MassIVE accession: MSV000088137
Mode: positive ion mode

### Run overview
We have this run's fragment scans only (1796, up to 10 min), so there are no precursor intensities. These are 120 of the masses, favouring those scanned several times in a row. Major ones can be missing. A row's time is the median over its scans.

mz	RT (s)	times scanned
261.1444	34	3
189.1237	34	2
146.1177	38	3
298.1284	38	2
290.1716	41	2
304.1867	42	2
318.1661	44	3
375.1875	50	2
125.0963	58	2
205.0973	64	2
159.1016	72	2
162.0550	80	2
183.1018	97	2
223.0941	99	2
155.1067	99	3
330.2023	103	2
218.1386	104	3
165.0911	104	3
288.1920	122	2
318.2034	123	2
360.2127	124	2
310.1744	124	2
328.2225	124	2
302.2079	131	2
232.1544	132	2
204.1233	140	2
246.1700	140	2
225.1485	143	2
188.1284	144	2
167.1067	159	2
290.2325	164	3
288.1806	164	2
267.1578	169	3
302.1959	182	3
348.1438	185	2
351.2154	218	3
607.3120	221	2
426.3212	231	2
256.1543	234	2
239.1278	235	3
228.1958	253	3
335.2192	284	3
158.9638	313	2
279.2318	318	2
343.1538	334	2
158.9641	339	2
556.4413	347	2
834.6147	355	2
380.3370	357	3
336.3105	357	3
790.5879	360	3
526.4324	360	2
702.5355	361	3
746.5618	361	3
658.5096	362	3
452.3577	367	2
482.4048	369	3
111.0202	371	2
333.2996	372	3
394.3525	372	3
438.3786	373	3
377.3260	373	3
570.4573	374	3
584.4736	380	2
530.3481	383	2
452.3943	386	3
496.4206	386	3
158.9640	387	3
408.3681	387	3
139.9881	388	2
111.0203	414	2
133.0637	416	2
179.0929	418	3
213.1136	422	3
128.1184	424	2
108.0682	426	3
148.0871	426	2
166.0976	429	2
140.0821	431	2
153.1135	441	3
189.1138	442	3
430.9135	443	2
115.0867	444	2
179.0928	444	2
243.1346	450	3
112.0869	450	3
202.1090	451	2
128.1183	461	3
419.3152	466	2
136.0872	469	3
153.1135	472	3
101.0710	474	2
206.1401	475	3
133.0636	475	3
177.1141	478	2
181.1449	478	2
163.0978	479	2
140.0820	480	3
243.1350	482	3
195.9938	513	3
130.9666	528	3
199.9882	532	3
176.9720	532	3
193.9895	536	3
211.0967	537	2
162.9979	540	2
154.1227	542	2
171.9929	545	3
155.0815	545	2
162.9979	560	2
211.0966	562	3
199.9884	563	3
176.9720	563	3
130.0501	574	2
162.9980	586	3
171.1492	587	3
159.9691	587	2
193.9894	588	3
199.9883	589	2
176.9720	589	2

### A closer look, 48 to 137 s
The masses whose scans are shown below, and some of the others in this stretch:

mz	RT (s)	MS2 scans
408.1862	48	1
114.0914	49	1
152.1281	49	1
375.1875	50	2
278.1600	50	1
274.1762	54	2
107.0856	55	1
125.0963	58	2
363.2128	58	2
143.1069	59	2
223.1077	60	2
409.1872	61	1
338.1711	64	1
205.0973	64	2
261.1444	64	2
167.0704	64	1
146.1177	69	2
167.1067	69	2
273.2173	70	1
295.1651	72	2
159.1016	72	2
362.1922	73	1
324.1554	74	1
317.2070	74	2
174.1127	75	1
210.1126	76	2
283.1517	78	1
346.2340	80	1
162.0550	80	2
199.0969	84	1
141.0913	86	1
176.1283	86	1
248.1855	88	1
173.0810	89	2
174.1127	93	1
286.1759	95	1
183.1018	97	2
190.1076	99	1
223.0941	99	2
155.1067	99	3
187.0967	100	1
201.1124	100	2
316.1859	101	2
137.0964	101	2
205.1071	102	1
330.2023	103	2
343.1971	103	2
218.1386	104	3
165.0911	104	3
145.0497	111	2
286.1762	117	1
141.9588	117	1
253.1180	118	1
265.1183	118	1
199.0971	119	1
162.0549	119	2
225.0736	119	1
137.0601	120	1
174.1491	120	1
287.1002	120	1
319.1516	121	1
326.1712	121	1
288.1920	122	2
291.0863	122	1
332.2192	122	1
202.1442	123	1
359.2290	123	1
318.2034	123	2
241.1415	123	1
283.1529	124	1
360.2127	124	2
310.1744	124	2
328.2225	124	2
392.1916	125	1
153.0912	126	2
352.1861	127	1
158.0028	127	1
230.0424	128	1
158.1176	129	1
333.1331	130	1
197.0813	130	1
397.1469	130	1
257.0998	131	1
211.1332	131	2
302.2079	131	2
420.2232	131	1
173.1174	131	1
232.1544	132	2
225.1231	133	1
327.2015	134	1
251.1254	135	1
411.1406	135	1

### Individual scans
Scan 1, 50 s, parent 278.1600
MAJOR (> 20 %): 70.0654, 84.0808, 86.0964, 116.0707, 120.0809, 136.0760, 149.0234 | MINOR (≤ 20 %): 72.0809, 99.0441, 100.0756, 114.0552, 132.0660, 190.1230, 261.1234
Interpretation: Best ion formula, uncertain: C12H24NO6+. This ion alone may not settle the call. Confidence 0.66.
Peak assignments:
- 70.0654 C4H8N+
- 72.0809 C4H10N+
- 84.0808 C5H10N+ loss of C7H14O6
- 86.0964 C5H12N+ loss of C7H12O6
- 99.0441 C5H7O2+ loss of C7H17NO4
- 100.0756 C5H10NO+ loss of C7H14O5
- 114.0552 C5H8NO2+ loss of C7H16O4
- 116.0707 C5H10NO2+ loss of C7H14O4
- 120.0809 C8H10N+
- 132.0660 C5H10NO3+ loss of C7H14O3
- 136.0760 C8H10NO+
- 149.0234 C8H5O3+

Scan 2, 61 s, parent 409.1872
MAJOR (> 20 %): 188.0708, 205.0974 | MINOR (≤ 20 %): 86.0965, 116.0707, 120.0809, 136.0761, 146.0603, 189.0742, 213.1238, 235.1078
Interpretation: Ion C22H25N4O4+, likely [M+H]+ of C22H24N4O4; structure open. Confidence 0.72.
Structure candidates for C22H24N4O4 [M+H]+, most likely first:
- NCC(=O)NC(Cc1ccccc1)C(=O)NC(Cc1c[nH]c2ccccc12)C(=O)O (0.33)
- NC(Cc1ccccc1)C(=O)NCC(=O)NC(Cc1c[nH]c2ccccc12)C(=O)O (0.09)
- something else (0.58)
Peak assignments:
- 86.0965 C5H12N+
- 116.0707 C5H10NO2+
- 120.0809 C8H10N+
- 136.0761 C8H10NO+
- 146.0603 C9H8NO+
- 188.0708 C11H10NO2+
- 205.0974 C11H13N2O2+
- 213.1238 C10H17N2O3+ loss of C12H8N2O
- 235.1078 C12H15N2O3+ loss of C10H10N2O

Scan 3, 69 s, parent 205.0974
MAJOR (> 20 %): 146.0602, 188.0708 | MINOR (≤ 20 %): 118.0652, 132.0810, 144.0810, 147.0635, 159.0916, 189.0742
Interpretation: C11H12N2O2, seen as [M+H]+. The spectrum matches Tryptophan, NC(Cc1c[nH]c2ccccc12)C(=O)O (MSI level 2). The isomer O=C(O)CNCc1c[nH]c2ccccc12 fits about as well.
Peak assignments:
- 118.0652 C8H8N+ loss of C3H5NO2
- 132.0810 C9H10N+ loss of C2H3NO2
- 144.0810 C10H10N+ loss of CH3NO2
- 146.0602 C9H8NO+ loss of C2H5NO
- 159.0916 C10H11N2+ loss of CH2O2
- 188.0708 C11H10NO2+ loss of NH3

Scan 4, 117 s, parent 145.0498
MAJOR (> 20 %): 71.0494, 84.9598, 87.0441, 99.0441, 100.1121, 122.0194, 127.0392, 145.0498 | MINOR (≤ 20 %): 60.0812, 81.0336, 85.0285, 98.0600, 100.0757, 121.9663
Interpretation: Composition C6H9O4+; not identified further. Much of the strong signal is not assigned to this ion.

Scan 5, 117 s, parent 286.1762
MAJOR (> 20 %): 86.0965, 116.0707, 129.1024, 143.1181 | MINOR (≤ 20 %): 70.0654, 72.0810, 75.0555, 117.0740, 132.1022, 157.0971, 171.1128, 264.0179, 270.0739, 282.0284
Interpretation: Tentatively Gly-Ile-Pro, CCC(C)C(NC(=O)CN)C(=O)N1CCCC1C(=O)O or a related isomer (C13H23N3O4, [M+H]+). Confidence 0.50.
Peak assignments:
- 70.0654 C4H8N+
- 72.0810 C4H10N+
- 75.0555 C2H7N2O+
- 86.0965 C5H12N+
- 116.0707 C5H10NO2+ loss of C8H14N2O2
- 129.1024 C6H13N2O+ loss of C7H11NO3
- 132.1022 C6H14NO2+ loss of C7H10N2O2
- 143.1181 C7H15N2O+ loss of C6H9NO3
- 157.0971 C7H13N2O2+ loss of C6H11NO2
- 171.1128 C8H15N2O2+ loss of C5H9NO2

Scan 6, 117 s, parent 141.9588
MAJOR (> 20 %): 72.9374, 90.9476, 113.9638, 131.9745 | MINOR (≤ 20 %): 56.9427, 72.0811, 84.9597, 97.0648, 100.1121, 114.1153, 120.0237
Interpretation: Likely inorganic or metal-containing ion. Confidence 0.80.

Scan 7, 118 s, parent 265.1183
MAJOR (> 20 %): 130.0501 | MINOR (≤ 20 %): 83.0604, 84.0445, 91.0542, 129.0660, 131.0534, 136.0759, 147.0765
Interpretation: [M+H]+, C13H16N2O4, C(N)(=O)CCC(NC(=O)Cc1ccccc1)C(=O)O, Phenylacetylglutamine [level 2].
Peak assignments:
- 83.0604 C4H7N2+ loss of C9H10O4
- 84.0445 C4H6NO+ loss of C9H11NO3
- 91.0542 C7H7+ benzyl/tropylium
- 129.0660 C5H9N2O2+ loss of C8H8O2
- 130.0501 C5H8NO3+ (piece *C(CCC(N)=O)C(=O)O)
- 136.0759 C8H10NO+ (piece *NC(=O)Cc1ccccc1)
- 147.0765 C5H11N2O3+ (piece *NC(CCC(N)=O)C(=O)O)

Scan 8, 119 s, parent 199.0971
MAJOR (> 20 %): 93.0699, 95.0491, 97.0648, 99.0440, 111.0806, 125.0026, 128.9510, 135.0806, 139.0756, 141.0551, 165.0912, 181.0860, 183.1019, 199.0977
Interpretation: Mass differences fit H2O to 181.0860, C2H4O2 to 139.0756, CH2O2 + H2O to 135.0806. Low-mass fragments fit 165.0912 C10H13O2+, 141.0551 C7H9O3+, 139.0756 C8H11O2+, 135.0806 C9H11O+, 111.0806 C7H11O+, 99.0440 C5H7O2+, 97.0648 C6H9O+, 95.0491 C6H7O+, 93.0699 C7H9+.

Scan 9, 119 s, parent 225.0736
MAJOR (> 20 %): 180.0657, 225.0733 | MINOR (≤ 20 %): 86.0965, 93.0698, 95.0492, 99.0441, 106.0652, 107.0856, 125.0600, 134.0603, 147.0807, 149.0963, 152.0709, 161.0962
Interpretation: Low-mass fragments fit 152.0709 C8H10NO2+, 125.0600 C7H9O2+, 106.0652 C7H8N+, 99.0441 C5H7O2+, 95.0492 C6H7O+, 93.0698 C7H9+.

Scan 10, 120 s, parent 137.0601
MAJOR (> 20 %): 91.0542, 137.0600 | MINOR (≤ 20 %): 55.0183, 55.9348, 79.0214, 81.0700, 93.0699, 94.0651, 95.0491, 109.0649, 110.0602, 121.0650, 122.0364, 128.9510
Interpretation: Composition C8H9O2+; not identified further.

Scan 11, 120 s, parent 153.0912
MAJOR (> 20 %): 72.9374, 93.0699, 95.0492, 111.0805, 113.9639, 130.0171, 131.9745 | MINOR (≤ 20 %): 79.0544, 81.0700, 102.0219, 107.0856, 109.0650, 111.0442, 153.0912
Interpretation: Composition C9H13O2+; not identified further.

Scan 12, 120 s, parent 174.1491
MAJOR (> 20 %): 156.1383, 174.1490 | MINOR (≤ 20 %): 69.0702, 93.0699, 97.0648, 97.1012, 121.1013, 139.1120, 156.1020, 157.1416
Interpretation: Tentatively 9-aminononanoic acid, NCCCCCCCCC(=O)O (C9H19NO2, [M+H]+). Confidence 0.68.
Structure candidates for C9H19NO2 [M+H]+, most likely first:
- 9-aminononanoic acid, NCCCCCCCCC(=O)O (0.68)
- something else (0.32)
Peak assignments:
- 69.0702 C5H9+ loss of C4H11NO2
- 93.0699 C7H9+
- 97.0648 C6H9O+
- 97.1012 C7H13+ loss of C2H7NO2
- 121.1013 C9H13+ loss of 2 H2O + NH3
- 139.1120 C9H15O+ loss of H2O + NH3
- 156.1383 C9H18NO+ loss of H2O
- 174.1490 C9H20NO2+ precursor

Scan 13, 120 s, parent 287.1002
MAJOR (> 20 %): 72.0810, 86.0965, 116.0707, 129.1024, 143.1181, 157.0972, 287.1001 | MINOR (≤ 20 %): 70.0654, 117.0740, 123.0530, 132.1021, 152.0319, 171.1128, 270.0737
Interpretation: Elutes with scan 7, and the two masses fit one molecule, C13H16N2O4, as [M+H]+ there and [M+Na]+ here. Tentatively Phenylacetylglutamine, NC(=O)CCC(NC(=O)Cc1ccccc1)C(=O)O (C13H16N2O4, [M+Na]+). Confidence 0.65.
Structure candidates for C13H16N2O4 [M+Na]+, most likely first:
- Phenylacetylglutamine, NC(=O)CCC(NC(=O)Cc1ccccc1)C(=O)O (0.65)
- something else (0.35)
Peak assignments:
- 70.0654 C4H8N+
- 72.0810 C4H10N+
- 86.0965 C5H12N+
- 116.0707 C5H10NO2+ loss of C8H6NNaO2
- 123.0530 C4H8N2NaO+ loss of C9H8O3
- 129.1024 C6H13N2O+ loss of C7H3NaO3
- 152.0319 C5H7NNaO3+ loss of C8H9NO
- 157.0972 C7H13N2O2+ loss of C6H3NaO2
- 270.0737 C13H13NNaO4+ loss of NH3
- 287.1001 C13H16N2NaO4+ precursor

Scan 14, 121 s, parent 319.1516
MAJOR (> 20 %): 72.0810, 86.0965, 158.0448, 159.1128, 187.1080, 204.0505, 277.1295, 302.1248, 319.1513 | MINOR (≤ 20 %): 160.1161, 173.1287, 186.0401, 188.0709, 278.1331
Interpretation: Best ion formula, uncertain: C14H19N6O3+. A better scan would help confirm this. Confidence 0.75.
Peak assignments:
- 72.0810 C4H10N+
- 86.0965 C5H12N+
- 159.1128 C7H15N2O2+ loss of C7H4N4O
- 187.1080 C8H15N2O3+ loss of C6H4N4
- 188.0709 C11H10NO2+ loss of C3H9N5O
- 277.1295 C13H17N4O3+ loss of CH2N2
- 302.1248 C14H16N5O3+ loss of NH3
- 319.1513 C14H19N6O3+ precursor

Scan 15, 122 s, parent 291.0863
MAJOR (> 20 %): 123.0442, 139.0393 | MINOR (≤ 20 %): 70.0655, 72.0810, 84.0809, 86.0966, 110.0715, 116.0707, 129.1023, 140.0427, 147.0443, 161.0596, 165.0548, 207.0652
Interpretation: Low-mass fragments fit 139.0393 C7H7O3+, 129.1023 C6H13N2O+, 123.0442 C7H7O2+, 116.0707 C5H10NO2+, 110.0715 C5H8N3+, 86.0966 C5H12N+, 84.0809 C5H10N+, 72.0810 C4H10N+, 70.0655 C4H8N+.

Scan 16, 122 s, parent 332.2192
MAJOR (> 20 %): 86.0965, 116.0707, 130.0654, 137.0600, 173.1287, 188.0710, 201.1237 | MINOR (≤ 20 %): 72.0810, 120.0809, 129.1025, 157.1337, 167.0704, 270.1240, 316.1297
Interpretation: Low-mass fragments fit 173.1287 C8H17N2O2+, 167.0704 C9H11O3+, 157.1337 C8H17N2O+, 137.0600 C8H9O2+, 130.0654 C9H8N+, 129.1025 C6H13N2O+, 120.0809 C8H10N+, 116.0707 C5H10NO2+, 86.0965 C5H12N+, 72.0810 C4H10N+.

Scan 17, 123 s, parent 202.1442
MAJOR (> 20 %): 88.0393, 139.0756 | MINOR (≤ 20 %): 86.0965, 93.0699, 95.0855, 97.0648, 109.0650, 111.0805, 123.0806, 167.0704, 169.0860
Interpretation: Best ion formula, uncertain: C10H20NO3+. Confidence 0.81.
Peak assignments:
- 86.0965 C5H12N+ loss of C5H8O3
- 88.0393 C3H6NO2+ loss of C7H14O
- 93.0699 C7H9+
- 95.0855 C7H11+ loss of C3H9NO3
- 97.0648 C6H9O+ loss of C4H11NO2
- 109.0650 C7H9O+
- 111.0805 C7H11O+ loss of C3H9NO2
- 123.0806 C8H11O+
- 139.0756 C8H11O2+

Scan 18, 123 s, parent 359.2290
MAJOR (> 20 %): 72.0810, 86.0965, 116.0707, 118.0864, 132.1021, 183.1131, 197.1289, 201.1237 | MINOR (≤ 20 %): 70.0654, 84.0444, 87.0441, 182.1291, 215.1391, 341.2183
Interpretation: Tentatively Gln-Val-Leu, CC(C)CC(NC(=O)C(NC(=O)C(N)CCC(N)=O)C(C)C)C(=O)O or a related isomer (C16H30N4O5, [M+H]+). Confidence 0.51.
Structure candidates for C16H30N4O5 [M+H]+, most likely first:
- Gln-Val-Leu, CC(C)CC(NC(=O)C(NC(=O)C(N)CCC(N)=O)C(C)C)C(=O)O (0.33)
- Gln-Val-Ile, CCC(C)C(NC(=O)C(NC(=O)C(N)CCC(N)=O)C(C)C)C(=O)O (0.12)
- something else (0.55)
Peak assignments:
- 70.0654 C4H8N+
- 72.0810 C4H10N+
- 84.0444 C4H6NO+
- 86.0965 C5H12N+
- 87.0441 C4H7O2+
- 116.0707 C5H10NO2+
- 118.0864 C5H12NO2+
- 132.1021 C6H14NO2+
- 182.1291 C9H16N3O+ loss of C7H15NO4
- 183.1131 C9H15N2O2+ loss of C7H16N2O3
- 197.1289 C10H17N2O2+ loss of C6H14N2O3
- 201.1237 C9H17N2O3+ loss of C7H14N2O2
- 215.1391 C10H19N2O3+ loss of C6H12N2O2
- 341.2183 C16H29N4O4+ loss of H2O

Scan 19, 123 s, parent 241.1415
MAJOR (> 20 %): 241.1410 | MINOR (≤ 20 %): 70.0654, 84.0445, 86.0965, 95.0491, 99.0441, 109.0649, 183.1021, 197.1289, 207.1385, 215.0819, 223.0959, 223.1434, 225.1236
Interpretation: Low-mass fragments fit 109.0649 C7H9O+, 99.0441 C5H7O2+, 95.0491 C6H7O+, 86.0965 C5H12N+, 70.0654 C4H8N+.

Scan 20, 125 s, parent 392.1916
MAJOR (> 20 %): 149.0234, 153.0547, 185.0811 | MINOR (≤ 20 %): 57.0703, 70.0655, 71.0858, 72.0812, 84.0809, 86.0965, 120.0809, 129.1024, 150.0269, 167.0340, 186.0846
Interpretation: Ion C17H30NO9+, likely [M+NH4]+ of C17H26O9; structure open. Confidence 0.82.
Peak assignments:
- 57.0703 C4H9+
- 71.0858 C5H11+
- 149.0234 C8H5O3+
- 153.0547 C8H9O3+
- 167.0340 C8H7O4+
- 185.0811 C9H13O4+

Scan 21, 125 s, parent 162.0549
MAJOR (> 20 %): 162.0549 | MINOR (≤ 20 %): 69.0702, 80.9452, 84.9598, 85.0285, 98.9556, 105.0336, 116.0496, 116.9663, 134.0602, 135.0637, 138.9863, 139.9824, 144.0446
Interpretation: Ion C9H8NO2+, likely [M+H]+ of C9H7NO2; structure open. Confidence 0.82.
Structure candidates for C9H7NO2 [M+H]+, most likely first:
- 2,4-Quinolinediol, Oc1cc(O)c2ccccc2n1 (0.13)
- 2,3-dihydroisoquinoline-1,4-dione, O=C1CNC(=O)c2ccccc21 (0.04)
- quinoline-2,6-diol, Oc1ccc2nc(O)ccc2c1 (0.03)
- 1,2-dihydroisoquinoline-3,4-dione, O=C1NCc2ccccc2C1=O (0.03)
- something else (0.77)
Peak assignments:
- 85.0285 C4H5O2+ loss of C5H3N
- 105.0336 C7H5O+ loss of C2H3NO
- 116.0496 C8H6N+ loss of CH2O2
- 134.0602 C8H8NO+ loss of CO
- 144.0446 C9H6NO+ loss of H2O
- 162.0549 C9H8NO2+ precursor

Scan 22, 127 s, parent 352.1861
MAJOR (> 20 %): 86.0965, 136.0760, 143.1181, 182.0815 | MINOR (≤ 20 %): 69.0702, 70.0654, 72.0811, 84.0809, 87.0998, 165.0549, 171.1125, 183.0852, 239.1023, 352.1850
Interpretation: Ion C17H26N3O5+, likely [M+H]+ of C17H25N3O5; structure open. Confidence 0.98.
Structure candidates for C17H25N3O5 [M+H]+, most likely first:
- Gly-Leu-Tyr, CC(C)CC(NC(=O)CN)C(=O)NC(Cc1ccc(O)cc1)C(=O)O (0.07)
- Gly-Ile-Tyr, CCC(C)C(NC(=O)CN)C(=O)NC(Cc1ccc(O)cc1)C(=O)O (0.06)
- Ile-Gly-Tyr, CCC(C)C(N)C(=O)NCC(=O)NC(Cc1ccc(O)cc1)C(=O)O (0.06)
- Leu-Gly-Tyr, CC(C)CC(N)C(=O)NCC(=O)NC(Cc1ccc(O)cc1)C(=O)O (0.05)
- something else (0.76)
Peak assignments:
- 69.0702 C5H9+
- 70.0654 C4H8N+
- 72.0811 C4H10N+
- 84.0809 C5H10N+
- 86.0965 C5H12N+
- 136.0760 C8H10NO+
- 143.1181 C7H15N2O+
- 165.0549 C9H9O3+ loss of C8H17N3O2
- 171.1125 C8H15N2O2+ loss of C9H11NO3
- 182.0815 C9H12NO3+ loss of C8H14N2O2
- 239.1023 C11H15N2O4+ loss of C6H11NO
- 352.1850 C17H26N3O5+ precursor

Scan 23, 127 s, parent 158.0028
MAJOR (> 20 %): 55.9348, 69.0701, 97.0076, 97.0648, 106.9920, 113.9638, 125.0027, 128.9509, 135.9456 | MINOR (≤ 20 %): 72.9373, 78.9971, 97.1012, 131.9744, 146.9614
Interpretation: Reads as iron adduct ion (FeC5H10O2+). Confidence 0.97.

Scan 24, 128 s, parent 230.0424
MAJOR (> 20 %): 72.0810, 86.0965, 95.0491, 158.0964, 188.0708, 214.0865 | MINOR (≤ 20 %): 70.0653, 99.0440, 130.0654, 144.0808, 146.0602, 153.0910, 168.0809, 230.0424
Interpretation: Composition C10H9NNaO4+; not identified further. This ion alone may not settle the call. Much of the strong signal is not assigned to this ion.

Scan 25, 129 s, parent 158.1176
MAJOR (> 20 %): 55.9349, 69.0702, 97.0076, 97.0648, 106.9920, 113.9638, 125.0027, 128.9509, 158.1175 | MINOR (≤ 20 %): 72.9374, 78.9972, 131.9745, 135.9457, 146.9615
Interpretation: Composition C8H16NO2+; not identified further. A better scan would help confirm this. Much of the strong signal is not assigned to this ion.

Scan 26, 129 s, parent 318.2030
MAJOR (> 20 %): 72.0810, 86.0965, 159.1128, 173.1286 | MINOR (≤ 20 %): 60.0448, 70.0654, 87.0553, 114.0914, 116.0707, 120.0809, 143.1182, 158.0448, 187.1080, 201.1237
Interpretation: Ion C14H28N3O5+, likely [M+H]+ of C14H27N3O5; structure open. Confidence 0.96.
Structure candidates for C14H27N3O5 [M+H]+, most likely first:
- Ser-Val-Ile, CCC(C)C(NC(=O)C(NC(=O)C(N)CO)C(C)C)C(=O)O (0.20)
- Ser-Val-Leu, CC(C)CC(NC(=O)C(NC(=O)C(N)CO)C(C)C)C(=O)O (0.15)
- Ser-Leu-Val, CC(C)CC(NC(=O)C(N)CO)C(=O)NC(C(=O)O)C(C)C (0.07)
- something else (0.58)
Peak assignments:
- 60.0448 C2H6NO+
- 70.0654 C4H8N+
- 72.0810 C4H10N+
- 86.0965 C5H12N+
- 87.0553 C3H7N2O+
- 114.0914 C6H12NO+
- 116.0707 C5H10NO2+
- 120.0809 C8H10N+
- 143.1182 C7H15N2O+ loss of C7H13NO4
- 158.0448 C6H8NO4+ loss of C8H20N2O
- 159.1128 C7H15N2O2+ loss of C7H13NO3
- 173.1286 C8H17N2O2+ loss of C6H11NO3
- 187.1080 C8H15N2O3+ loss of C6H13NO2
- 201.1237 C9H17N2O3+ loss of C5H11NO2

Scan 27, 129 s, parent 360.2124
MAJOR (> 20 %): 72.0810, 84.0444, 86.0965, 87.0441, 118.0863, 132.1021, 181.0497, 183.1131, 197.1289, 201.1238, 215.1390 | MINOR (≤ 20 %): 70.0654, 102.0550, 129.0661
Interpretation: Tentatively Glu-Ile-Val, CCC(C)C(NC(=O)C(N)CCC(=O)O)C(=O)NC(C(=O)O)C(C)C or a related isomer (C16H29N3O6, [M+H]+). Confidence 0.51.
Structure candidates for C16H29N3O6 [M+H]+, most likely first:
- Glu-Ile-Val, CCC(C)C(NC(=O)C(N)CCC(=O)O)C(=O)NC(C(=O)O)C(C)C (0.34)
- Glu-Leu-Val, CC(C)CC(NC(=O)C(N)CCC(=O)O)C(=O)NC(C(=O)O)C(C)C (0.09)
- something else (0.57)
Peak assignments:
- 70.0654 C4H8N+
- 72.0810 C4H10N+
- 84.0444 C4H6NO+
- 86.0965 C5H12N+
- 87.0441 C4H7O2+
- 102.0550 C4H8NO2+
- 118.0863 C5H12NO2+
- 129.0661 C5H9N2O2+
- 132.1021 C6H14NO2+
- 181.0497 C9H9O4+
- 183.1131 C9H15N2O2+ loss of C7H15NO4
- 197.1289 C10H17N2O2+ loss of C6H13NO4
- 201.1238 C9H17N2O3+ loss of C7H13NO3
- 215.1390 C10H19N2O3+ loss of C6H11NO3

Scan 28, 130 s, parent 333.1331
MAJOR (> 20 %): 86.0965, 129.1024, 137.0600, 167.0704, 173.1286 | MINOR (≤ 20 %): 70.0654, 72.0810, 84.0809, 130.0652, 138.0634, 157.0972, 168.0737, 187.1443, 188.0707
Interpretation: Possibly a dimer of the ion at 167.0704. Low-mass fragments fit 173.1286 C8H17N2O2+, 157.0972 C7H13N2O2+, 137.0600 C8H9O2+, 130.0652 C9H8N+, 129.1024 C6H13N2O+, 86.0965 C5H12N+, 84.0809 C5H10N+, 72.0810 C4H10N+, 70.0654 C4H8N+.

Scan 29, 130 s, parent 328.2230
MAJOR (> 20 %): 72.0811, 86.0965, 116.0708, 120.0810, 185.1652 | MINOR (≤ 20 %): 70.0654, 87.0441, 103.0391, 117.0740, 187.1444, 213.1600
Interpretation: Ion C16H30N3O4+, likely [M+H]+ of C16H29N3O4; structure open. Confidence 0.98.
Structure candidates for C16H29N3O4 [M+H]+, most likely first:
- Ile-Val-Pro, CCC(C)C(N)C(=O)NC(C(=O)N1CCCC1C(=O)O)C(C)C (0.10)
- Val-Ile-Pro, CCC(C)C(NC(=O)C(N)C(C)C)C(=O)N1CCCC1C(=O)O (0.08)
- Leu-Val-Pro, CC(C)CC(N)C(=O)NC(C(=O)N1CCCC1C(=O)O)C(C)C (0.06)
- Val-Leu-Pro, CC(C)CC(NC(=O)C(N)C(C)C)C(=O)N1CCCC1C(=O)O (0.04)
- something else (0.72)
Peak assignments:
- 70.0654 C4H8N+
- 72.0811 C4H10N+
- 86.0965 C5H12N+
- 87.0441 C4H7O2+
- 103.0391 C4H7O3+
- 116.0708 C5H10NO2+
- 120.0810 C8H10N+
- 185.1652 C10H21N2O+ loss of C6H9NO3
- 187.1444 C9H19N2O2+ loss of C7H11NO2
- 213.1600 C11H21N2O2+ loss of C5H9NO2

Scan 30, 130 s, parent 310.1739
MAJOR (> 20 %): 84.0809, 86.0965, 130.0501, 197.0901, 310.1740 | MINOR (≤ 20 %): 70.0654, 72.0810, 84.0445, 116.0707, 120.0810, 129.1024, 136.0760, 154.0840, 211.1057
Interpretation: Ion C13H25N3NaO4+, likely [M+Na]+ of C13H25N3O4; structure open. A better scan would help confirm this. Confidence 0.87.
Peak assignments:
- 70.0654 C4H8N+
- 72.0810 C4H10N+
- 84.0445 C4H6NO+
- 84.0809 C5H10N+
- 86.0965 C5H12N+
- 116.0707 C5H10NO2+ loss of C8H15N2NaO2
- 120.0810 C8H10N+
- 129.1024 C6H13N2O+ loss of C7H12NNaO3
- 130.0501 C5H8NO3+ loss of C8H17N2NaO
- 136.0760 C8H10NO+
- 154.0840 C6H13NNaO2+ loss of C7H12N2O2
- 197.0901 C7H14N2NaO3+ loss of C6H11NO
- 211.1057 C8H16N2NaO3+ loss of C5H9NO
- 310.1740 C13H25N3NaO4+ precursor

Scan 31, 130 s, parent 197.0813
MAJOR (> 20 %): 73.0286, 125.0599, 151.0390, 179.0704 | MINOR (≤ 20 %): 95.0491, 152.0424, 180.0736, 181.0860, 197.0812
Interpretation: Tentatively beta-Hydroxypropiovanillone, COc1cc(C(=O)CCO)ccc1O (C10H12O4, [M+H]+). Confidence 0.56.
Structure candidates for C10H12O4 [M+H]+, most likely first:
- beta-Hydroxypropiovanillone, COc1cc(C(=O)CCO)ccc1O (0.56)
- 3-hydroxy-1-(3-hydroxy-4-methoxyphenyl)propan-1-one, COc1ccc(C(=O)CCO)cc1O (0.03)
- something else (0.41)
Peak assignments:
- 73.0286 C3H5O2+ loss of C7H8O2
- 95.0491 C6H7O+ loss of C4H6O3
- 125.0599 C7H9O2+ loss of C3H4O2
- 151.0390 C8H7O3+ loss of C2H6O
- 179.0704 C10H11O3+ loss of H2O
- 197.0812 C10H13O4+ precursor

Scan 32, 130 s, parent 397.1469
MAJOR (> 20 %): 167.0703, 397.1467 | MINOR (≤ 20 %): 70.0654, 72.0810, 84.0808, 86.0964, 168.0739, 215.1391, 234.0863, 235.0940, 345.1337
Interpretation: Low-mass fragments fit 86.0964 C5H12N+, 70.0654 C4H8N+.

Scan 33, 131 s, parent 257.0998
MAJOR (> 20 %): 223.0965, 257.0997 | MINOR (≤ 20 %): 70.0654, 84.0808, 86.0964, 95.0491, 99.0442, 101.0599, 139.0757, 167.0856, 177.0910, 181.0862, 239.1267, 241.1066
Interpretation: Low-mass fragments fit 101.0599 C5H9O2+, 99.0442 C5H7O2+, 95.0491 C6H7O+, 86.0964 C5H12N+, 84.0808 C5H10N+, 70.0654 C4H8N+.

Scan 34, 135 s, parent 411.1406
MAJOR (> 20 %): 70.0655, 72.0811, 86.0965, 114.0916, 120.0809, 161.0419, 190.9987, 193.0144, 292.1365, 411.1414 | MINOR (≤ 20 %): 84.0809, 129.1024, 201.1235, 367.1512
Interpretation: Ion C19H27N2O4S2+, likely [M+H]+ of C19H26N2O4S2; structure open. Confidence 0.74.
Structure candidates for C19H26N2O4S2 [M+H]+, most likely first:
- CCc1ccc(S(=O)(=O)c2ccccc2)cc1S(=O)(=O)NCCCN(C)C (0.43)
- CCN(CC)CCN(S(=O)(=O)c1ccccc1)S(=O)(=O)c1ccc(C)cc1 (0.07)
- CCN(CC)CCN(S(=O)(=O)Cc1ccccc1)S(=O)(=O)c1ccccc1 (0.05)
- something else (0.45)
Peak assignments:
- 70.0655 C4H8N+
- 72.0811 C4H10N+
- 84.0809 C5H10N+
- 86.0965 C5H12N+
- 114.0916 C6H12NO+
- 120.0809 C8H10N+
- 129.1024 C6H13N2O+
- 161.0419 C10H9S+
- 190.9987 C10H7S2+
- 193.0144 C10H9S2+
- 201.1235 C9H17N2O3+
- 292.1365 C16H22NO2S+ loss of C3H5NO2S
- 367.1512 C18H27N2O2S2+ loss of CO2
- 411.1414 C19H27N2O4S2+ precursor

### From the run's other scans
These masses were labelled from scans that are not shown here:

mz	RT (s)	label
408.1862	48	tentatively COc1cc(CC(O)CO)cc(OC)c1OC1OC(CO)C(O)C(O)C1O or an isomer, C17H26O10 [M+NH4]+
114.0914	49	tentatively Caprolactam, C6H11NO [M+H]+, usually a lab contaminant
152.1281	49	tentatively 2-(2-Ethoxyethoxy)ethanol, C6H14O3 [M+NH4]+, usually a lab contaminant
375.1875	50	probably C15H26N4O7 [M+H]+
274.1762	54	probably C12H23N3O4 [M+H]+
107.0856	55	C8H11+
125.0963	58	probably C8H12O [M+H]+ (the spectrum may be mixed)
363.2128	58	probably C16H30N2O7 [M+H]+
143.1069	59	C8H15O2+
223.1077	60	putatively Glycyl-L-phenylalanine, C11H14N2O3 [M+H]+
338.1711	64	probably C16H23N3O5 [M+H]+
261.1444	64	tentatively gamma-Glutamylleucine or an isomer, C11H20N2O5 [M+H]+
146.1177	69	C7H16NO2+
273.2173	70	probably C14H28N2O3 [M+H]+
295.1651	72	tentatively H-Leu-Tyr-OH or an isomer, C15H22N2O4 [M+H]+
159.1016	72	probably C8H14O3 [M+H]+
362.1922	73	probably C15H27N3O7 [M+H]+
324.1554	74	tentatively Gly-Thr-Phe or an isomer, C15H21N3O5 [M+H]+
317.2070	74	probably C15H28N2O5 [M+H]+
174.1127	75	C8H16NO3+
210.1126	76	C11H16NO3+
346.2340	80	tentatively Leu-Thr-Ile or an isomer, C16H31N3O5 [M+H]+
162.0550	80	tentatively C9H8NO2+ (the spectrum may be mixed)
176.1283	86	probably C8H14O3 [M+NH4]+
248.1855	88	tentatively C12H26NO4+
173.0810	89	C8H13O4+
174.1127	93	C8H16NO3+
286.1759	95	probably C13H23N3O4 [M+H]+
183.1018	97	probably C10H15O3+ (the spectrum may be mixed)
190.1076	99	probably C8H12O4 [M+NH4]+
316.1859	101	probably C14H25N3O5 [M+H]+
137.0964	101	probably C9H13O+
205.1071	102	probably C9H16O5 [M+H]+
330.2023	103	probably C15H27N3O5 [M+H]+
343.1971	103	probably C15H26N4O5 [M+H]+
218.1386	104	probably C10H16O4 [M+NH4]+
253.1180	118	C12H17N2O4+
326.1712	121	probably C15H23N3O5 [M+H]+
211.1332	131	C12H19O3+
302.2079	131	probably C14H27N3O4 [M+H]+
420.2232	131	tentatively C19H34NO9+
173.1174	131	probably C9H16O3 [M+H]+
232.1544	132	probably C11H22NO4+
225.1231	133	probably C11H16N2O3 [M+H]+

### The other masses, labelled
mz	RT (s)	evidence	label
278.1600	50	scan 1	tentatively C12H24NO6+
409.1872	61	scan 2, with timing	probably [2M+H]+ of the molecule that gives 205.0973 (putatively Tryptophan or an isomer)
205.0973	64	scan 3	putatively Tryptophan or an isomer, C11H12N2O2 [M+H]+
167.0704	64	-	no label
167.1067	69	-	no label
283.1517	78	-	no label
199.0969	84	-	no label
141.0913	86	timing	probably [M+H-H2O]+ of the molecule that gives 176.1283 (C8H14O3)
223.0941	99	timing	probably [M+Na]+ of the molecule that gives 218.1386 (C10H16O4)
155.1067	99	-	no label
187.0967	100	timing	probably [M+H-H2O]+ of the molecule that gives 205.1071 (C9H16O5)
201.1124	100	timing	probably [M+H]+ of the molecule that gives 218.1386 (C10H16O4)
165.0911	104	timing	probably [M+H-2H2O]+ of the molecule that gives 218.1386 (C10H16O4)
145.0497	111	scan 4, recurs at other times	probably C6H9O4+ (the spectrum may be mixed) (perhaps background, or a peak's tail)
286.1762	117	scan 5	tentatively Gly-Ile-Pro or an isomer, C13H23N3O4 [M+H]+
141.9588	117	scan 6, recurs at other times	probably an inorganic or metal-containing ion (perhaps background, or a peak's tail)
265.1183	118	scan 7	putatively Phenylacetylglutamine, C13H16N2O4 [M+H]+
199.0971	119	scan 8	no label
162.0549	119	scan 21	probably C9H7NO2 [M+H]+
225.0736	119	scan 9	no label
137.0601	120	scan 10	probably C8H9O2+
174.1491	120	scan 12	tentatively 9-aminononanoic acid, C9H19NO2 [M+H]+
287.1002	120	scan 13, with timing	probably [M+Na]+ of the molecule that gives 265.1183 (putatively Phenylacetylglutamine)
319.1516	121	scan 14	tentatively C14H19N6O3+
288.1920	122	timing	probably [M+H]+ of the molecule that gives 310.1744 (C13H25N3O4)
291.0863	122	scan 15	no label
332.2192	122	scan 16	no label
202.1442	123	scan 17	tentatively C10H20NO3+
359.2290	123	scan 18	tentatively Gln-Val-Leu or an isomer, C16H30N4O5 [M+H]+
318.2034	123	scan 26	probably C14H27N3O5 [M+H]+
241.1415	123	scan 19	no label
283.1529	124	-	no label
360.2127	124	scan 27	tentatively Glu-Ile-Val or an isomer, C16H29N3O6 [M+H]+
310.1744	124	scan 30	probably C13H25N3O4 [M+Na]+
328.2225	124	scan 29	probably C16H29N3O4 [M+H]+
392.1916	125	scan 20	probably C17H26O9 [M+NH4]+
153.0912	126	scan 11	probably C9H13O2+
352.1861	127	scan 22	probably C17H25N3O5 [M+H]+
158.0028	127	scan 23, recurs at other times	probably an iron adduct ion (perhaps background, or a peak's tail)
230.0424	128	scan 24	probably C10H9NNaO4+ (the spectrum may be mixed)
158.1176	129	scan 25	probably C8H16NO2+ (the spectrum may be mixed)
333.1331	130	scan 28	no label
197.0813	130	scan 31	tentatively beta-Hydroxypropiovanillone, C10H12O4 [M+H]+
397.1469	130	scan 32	no label
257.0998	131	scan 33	no label
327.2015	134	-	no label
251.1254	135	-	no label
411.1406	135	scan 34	probably C19H26N2O4S2 [M+H]+

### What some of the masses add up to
- At 64 s, 2 masses probably come from one molecule, putatively Tryptophan or an isomer (C11H12N2O2): 205.0973 [M+H]+ and 409.1872 [2M+H]+.
- At 86 s, 2 masses probably come from one molecule, C8H14O3: 176.1283 [M+NH4]+ and 141.0913 [M+H-H2O]+.
- At 102 s, 2 masses probably come from one molecule, C9H16O5: 205.1071 [M+H]+ and 187.0967 [M+H-H2O]+.
- At 104 s, 4 masses probably come from one molecule, C10H16O4: 218.1386 [M+NH4]+, 201.1124 [M+H]+, 223.0941 [M+Na]+ and 165.0911 [M+H-2H2O]+.
- At 118 s, 2 masses probably come from one molecule, putatively Phenylacetylglutamine (C13H16N2O4): 265.1183 [M+H]+ and 287.1002 [M+Na]+.
- At 124 s, 2 masses probably come from one molecule, C13H25N3O4: 310.1744 [M+Na]+ and 288.1920 [M+H]+.